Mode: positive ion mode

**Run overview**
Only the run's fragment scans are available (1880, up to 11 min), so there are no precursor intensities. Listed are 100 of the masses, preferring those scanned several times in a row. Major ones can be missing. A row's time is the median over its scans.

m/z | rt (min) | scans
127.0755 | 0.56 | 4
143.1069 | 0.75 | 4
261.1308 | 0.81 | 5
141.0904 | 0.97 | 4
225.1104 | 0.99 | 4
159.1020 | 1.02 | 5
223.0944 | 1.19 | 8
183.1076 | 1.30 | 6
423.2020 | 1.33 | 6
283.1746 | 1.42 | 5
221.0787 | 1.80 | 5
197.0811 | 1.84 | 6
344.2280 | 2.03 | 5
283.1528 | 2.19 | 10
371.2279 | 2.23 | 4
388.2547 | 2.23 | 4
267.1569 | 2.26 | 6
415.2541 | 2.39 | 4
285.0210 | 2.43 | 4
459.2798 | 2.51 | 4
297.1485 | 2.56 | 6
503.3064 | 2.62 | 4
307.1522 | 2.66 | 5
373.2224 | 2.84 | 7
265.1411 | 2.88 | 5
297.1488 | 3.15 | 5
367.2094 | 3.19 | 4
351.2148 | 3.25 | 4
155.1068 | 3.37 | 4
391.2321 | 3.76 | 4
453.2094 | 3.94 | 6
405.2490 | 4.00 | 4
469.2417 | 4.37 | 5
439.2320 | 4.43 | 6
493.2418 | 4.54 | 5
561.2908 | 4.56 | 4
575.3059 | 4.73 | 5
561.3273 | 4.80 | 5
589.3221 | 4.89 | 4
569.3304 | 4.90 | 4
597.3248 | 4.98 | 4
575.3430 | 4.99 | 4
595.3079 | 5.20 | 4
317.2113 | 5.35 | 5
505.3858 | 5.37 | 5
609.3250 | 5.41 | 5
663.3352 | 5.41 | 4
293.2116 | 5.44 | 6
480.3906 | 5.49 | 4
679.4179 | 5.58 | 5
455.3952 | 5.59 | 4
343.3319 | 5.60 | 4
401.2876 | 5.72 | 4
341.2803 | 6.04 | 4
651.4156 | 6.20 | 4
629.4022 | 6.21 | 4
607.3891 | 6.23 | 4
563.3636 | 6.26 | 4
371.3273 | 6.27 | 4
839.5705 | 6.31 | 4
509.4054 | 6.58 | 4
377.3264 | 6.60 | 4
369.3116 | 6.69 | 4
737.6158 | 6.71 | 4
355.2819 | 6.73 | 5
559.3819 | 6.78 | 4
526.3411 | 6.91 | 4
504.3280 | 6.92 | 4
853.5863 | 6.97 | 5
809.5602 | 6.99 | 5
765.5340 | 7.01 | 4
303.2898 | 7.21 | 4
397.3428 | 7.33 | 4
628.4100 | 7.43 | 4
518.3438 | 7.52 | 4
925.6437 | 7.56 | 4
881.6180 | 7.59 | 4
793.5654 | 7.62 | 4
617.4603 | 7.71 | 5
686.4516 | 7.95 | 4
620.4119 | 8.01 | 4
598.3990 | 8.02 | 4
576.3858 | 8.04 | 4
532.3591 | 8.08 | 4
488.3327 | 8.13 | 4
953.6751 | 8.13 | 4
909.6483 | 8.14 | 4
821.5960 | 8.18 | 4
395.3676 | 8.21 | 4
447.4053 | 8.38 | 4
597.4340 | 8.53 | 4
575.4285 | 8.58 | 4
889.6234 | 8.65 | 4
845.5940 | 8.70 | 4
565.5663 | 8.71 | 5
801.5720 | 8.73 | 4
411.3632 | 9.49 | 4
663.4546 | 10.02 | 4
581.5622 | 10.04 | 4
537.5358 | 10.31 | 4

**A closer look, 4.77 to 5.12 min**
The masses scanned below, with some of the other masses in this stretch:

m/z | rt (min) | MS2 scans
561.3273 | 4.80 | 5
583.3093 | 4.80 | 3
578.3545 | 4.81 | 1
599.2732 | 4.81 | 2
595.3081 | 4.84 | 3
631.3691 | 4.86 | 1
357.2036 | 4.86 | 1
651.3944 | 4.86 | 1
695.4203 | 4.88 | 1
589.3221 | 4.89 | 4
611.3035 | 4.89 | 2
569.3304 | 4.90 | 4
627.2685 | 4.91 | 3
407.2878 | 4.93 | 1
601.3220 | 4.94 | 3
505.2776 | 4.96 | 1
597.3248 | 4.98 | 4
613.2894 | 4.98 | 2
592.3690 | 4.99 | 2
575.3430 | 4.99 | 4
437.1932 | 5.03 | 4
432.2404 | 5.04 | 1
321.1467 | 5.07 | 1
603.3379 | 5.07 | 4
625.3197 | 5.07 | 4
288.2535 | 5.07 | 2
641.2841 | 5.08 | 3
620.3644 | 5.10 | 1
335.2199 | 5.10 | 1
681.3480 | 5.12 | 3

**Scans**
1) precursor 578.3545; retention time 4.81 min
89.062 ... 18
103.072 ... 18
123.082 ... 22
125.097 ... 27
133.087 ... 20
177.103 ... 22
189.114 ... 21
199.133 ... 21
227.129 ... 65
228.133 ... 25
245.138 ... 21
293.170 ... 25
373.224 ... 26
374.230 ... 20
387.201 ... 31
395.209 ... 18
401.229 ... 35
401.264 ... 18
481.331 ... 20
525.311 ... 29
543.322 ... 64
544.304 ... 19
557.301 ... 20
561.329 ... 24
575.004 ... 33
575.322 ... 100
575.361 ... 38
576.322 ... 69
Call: The ion is C28H52NO11+. A better scan would help confirm this.

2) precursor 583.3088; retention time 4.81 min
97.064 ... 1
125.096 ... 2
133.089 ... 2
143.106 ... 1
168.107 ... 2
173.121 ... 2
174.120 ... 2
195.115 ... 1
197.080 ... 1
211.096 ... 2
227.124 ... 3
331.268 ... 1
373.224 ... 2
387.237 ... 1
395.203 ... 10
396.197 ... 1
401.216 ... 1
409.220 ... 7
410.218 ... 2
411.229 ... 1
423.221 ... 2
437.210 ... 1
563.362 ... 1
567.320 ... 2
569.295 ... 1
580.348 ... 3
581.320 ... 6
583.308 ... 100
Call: Best ion formula, uncertain: C28H48NaO11+. This ion alone may not settle the call.

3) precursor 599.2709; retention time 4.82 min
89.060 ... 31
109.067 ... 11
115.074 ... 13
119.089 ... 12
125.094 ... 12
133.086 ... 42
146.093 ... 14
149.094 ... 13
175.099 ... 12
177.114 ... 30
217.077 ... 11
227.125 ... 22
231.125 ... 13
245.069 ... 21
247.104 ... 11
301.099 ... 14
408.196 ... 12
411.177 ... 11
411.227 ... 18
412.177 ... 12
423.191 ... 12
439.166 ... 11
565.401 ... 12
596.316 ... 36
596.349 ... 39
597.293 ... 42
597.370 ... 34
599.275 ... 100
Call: Fragments with one fitting formula: 133.086 C6H13O3+, 89.060 C4H9O2+.

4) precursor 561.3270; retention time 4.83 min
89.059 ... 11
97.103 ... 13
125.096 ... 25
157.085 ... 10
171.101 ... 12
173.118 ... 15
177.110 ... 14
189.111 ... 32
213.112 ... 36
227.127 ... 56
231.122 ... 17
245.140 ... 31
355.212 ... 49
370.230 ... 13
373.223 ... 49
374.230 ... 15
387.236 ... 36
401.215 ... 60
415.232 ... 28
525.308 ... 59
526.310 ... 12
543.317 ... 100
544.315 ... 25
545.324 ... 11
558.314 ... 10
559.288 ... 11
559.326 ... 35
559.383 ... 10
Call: Best ion formula, uncertain: C28H49O11+.

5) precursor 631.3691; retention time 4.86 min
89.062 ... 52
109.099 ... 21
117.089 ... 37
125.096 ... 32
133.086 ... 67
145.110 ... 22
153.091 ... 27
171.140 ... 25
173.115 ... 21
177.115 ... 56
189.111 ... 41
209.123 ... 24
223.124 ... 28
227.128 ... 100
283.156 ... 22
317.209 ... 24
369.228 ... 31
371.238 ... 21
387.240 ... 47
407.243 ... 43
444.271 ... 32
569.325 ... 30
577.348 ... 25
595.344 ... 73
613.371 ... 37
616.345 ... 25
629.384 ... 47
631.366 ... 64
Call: Best ion formula, uncertain: C32H55O12+. A better scan would help confirm this.

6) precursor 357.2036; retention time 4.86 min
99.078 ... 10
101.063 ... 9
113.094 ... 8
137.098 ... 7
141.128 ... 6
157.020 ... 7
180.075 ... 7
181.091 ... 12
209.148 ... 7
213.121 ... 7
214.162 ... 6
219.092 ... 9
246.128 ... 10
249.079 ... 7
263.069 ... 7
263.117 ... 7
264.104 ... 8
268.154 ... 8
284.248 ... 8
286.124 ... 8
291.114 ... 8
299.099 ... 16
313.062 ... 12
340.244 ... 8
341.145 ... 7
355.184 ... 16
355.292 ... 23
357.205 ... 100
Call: Best ion formula, uncertain: C20H30NaO4+. A better scan would help confirm this.

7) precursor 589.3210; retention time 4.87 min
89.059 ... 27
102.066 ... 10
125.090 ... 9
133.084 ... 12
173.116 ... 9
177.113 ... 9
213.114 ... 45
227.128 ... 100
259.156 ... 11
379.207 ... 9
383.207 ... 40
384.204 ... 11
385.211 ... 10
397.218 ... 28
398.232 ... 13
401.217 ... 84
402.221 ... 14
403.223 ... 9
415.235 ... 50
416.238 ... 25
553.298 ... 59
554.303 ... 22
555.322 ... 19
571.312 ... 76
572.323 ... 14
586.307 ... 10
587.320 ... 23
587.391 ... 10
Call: Best ion formula, uncertain: C29H49O12+. A better scan would help confirm this.

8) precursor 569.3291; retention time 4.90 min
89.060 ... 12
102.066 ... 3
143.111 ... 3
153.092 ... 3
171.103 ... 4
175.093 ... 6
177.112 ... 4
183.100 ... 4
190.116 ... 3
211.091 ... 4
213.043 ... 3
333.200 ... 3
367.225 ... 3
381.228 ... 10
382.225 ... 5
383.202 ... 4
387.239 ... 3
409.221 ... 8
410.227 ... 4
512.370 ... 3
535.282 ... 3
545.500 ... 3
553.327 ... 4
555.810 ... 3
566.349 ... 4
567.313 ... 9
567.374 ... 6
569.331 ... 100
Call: Best ion formula, uncertain: C30H49O10+. A better scan would help confirm this.

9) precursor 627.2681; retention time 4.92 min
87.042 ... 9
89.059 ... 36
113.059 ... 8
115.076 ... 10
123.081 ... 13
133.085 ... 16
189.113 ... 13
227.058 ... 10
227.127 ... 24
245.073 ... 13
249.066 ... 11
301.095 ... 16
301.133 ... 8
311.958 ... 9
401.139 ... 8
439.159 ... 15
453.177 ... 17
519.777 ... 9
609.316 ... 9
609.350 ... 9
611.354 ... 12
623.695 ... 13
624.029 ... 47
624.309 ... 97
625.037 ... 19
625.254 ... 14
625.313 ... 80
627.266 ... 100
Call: Fragments with one fitting formula: 123.081 C8H11O+, 115.076 C6H11O2+, 113.059 C6H9O2+.

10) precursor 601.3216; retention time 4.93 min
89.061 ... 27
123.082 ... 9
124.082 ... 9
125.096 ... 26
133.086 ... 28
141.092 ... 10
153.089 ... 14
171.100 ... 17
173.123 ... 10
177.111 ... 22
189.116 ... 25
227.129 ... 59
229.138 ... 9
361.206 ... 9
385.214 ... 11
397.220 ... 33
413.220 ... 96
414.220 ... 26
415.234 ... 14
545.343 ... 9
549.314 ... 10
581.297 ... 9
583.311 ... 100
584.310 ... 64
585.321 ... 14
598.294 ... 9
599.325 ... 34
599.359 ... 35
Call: Best ion formula, uncertain: C30H49O12+. A better scan would help confirm this.

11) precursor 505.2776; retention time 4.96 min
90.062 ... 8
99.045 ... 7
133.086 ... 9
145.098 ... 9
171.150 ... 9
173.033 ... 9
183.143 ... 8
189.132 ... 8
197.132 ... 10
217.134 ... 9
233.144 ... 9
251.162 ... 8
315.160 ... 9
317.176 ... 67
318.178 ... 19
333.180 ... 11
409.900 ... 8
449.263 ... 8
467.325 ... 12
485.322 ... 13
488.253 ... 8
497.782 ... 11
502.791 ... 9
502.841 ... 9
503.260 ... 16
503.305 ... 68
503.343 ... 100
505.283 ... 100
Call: Fragments with one fitting formula: 171.150 C9H19N2O+, 133.086 C6H13O3+, 99.045 C5H7O2+.

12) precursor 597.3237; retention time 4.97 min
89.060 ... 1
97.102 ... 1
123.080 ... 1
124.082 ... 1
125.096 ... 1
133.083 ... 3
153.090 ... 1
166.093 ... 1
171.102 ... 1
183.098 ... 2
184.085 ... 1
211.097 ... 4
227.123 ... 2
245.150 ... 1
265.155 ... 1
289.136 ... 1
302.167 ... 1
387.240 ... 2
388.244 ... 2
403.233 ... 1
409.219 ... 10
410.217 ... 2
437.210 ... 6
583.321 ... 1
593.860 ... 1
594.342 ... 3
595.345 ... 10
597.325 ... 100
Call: The ion is C29H50NaO11+. This ion alone may not settle the call.

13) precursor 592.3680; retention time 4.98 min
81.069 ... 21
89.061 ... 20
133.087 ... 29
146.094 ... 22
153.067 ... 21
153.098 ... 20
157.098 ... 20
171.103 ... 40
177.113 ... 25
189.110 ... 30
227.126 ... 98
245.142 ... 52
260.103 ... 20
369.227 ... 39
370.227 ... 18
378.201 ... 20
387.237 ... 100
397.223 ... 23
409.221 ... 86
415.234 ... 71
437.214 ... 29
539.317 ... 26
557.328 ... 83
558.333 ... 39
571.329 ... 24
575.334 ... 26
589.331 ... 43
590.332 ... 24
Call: Best ion formula, uncertain: C29H54NO11+. This ion alone may not settle the call.

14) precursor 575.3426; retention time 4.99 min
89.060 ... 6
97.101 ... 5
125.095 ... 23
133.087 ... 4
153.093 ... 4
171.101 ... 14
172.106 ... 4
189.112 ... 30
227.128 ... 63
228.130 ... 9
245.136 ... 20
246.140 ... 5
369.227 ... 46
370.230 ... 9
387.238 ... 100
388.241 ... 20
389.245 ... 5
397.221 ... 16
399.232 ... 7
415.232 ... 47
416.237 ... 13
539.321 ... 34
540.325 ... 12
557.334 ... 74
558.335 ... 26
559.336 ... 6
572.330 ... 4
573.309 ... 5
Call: Best ion formula, uncertain: C29H51O11+.

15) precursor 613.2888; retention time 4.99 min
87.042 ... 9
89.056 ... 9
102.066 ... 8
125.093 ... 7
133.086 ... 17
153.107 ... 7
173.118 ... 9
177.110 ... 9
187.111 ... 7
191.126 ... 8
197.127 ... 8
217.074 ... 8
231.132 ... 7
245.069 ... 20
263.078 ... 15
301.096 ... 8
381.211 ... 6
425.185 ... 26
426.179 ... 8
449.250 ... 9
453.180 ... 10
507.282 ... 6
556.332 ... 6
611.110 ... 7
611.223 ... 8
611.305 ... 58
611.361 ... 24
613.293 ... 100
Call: Fragments with one fitting formula: 173.118 C9H17O3+, 133.086 C6H13O3+, 102.066 C3H8N3O+.

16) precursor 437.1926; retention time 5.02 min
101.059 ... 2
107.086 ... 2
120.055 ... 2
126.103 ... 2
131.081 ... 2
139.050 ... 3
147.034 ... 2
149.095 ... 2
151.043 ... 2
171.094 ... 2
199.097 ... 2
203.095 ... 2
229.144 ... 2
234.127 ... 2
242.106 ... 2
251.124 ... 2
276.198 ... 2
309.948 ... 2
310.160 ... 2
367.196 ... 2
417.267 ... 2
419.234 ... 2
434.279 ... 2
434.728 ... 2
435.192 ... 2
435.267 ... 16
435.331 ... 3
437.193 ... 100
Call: Best ion formula, uncertain: C24H30NaO6+. A better scan would help confirm this.

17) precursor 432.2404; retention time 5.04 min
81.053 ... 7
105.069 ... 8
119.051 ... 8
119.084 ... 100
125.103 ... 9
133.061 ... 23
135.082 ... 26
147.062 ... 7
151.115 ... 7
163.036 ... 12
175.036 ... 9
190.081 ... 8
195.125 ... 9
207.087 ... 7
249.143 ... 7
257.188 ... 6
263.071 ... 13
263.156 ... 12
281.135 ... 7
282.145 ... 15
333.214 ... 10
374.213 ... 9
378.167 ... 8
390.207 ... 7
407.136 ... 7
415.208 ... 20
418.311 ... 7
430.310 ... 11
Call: The ion is C24H34NO6+. A better scan would help confirm this.

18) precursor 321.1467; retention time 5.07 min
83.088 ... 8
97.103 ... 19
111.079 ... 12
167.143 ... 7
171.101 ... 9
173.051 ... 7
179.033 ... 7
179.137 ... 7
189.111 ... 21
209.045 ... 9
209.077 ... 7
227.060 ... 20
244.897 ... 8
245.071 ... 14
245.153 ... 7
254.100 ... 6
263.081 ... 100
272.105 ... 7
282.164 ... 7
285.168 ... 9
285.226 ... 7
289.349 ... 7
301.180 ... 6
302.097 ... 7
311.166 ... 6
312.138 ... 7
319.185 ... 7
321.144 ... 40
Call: Fragments with one fitting formula: 171.101 C9H15O3+, 167.143 C11H19O+.

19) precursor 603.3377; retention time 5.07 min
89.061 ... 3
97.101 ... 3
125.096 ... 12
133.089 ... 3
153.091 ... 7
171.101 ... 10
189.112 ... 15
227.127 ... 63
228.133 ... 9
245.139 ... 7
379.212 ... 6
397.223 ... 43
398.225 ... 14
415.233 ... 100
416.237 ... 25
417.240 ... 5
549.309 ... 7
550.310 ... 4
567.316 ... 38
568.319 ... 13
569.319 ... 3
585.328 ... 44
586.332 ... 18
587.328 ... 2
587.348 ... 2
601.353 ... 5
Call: Best ion formula, uncertain: C30H51O12+.

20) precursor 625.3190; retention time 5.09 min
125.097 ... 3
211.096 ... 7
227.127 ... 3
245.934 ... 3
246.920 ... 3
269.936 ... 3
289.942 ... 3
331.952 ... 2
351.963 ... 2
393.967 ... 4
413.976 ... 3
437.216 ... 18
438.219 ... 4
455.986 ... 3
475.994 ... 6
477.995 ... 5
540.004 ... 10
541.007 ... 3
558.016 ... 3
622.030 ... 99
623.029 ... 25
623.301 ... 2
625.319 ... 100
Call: Best ion formula, uncertain: C30H50NaO12+. This ion alone may not settle the call. Much of the strong signal is not assigned to this ion.

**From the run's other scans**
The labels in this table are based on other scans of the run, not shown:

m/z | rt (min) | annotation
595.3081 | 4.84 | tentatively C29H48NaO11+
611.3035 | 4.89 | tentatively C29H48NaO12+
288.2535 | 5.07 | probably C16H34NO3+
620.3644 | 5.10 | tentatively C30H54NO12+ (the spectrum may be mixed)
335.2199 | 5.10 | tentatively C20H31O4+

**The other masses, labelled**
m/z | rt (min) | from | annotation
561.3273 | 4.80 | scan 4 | tentatively C28H49O11+
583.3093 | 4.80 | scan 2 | tentatively C28H48NaO11+
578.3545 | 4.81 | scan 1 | probably C28H52NO11+
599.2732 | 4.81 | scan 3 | unlabelled
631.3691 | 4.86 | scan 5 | tentatively C32H55O12+
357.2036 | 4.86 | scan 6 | tentatively C20H30NaO4+
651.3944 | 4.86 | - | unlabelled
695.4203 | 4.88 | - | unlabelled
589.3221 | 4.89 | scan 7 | tentatively C29H49O12+
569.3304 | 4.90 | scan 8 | tentatively C30H49O10+
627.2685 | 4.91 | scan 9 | unlabelled
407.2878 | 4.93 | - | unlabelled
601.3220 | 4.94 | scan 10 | tentatively C30H49O12+
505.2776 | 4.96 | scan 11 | unlabelled
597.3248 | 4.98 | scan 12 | probably C29H50NaO11+
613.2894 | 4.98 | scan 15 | unlabelled
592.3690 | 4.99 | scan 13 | tentatively C29H54NO11+
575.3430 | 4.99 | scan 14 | tentatively C29H51O11+
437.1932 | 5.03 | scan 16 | tentatively C24H30NaO6+
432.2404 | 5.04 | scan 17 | probably C24H34NO6+
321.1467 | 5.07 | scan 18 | unlabelled
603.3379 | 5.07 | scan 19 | tentatively C30H51O12+
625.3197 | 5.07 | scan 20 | tentatively C30H50NaO12+ (the spectrum may be mixed)
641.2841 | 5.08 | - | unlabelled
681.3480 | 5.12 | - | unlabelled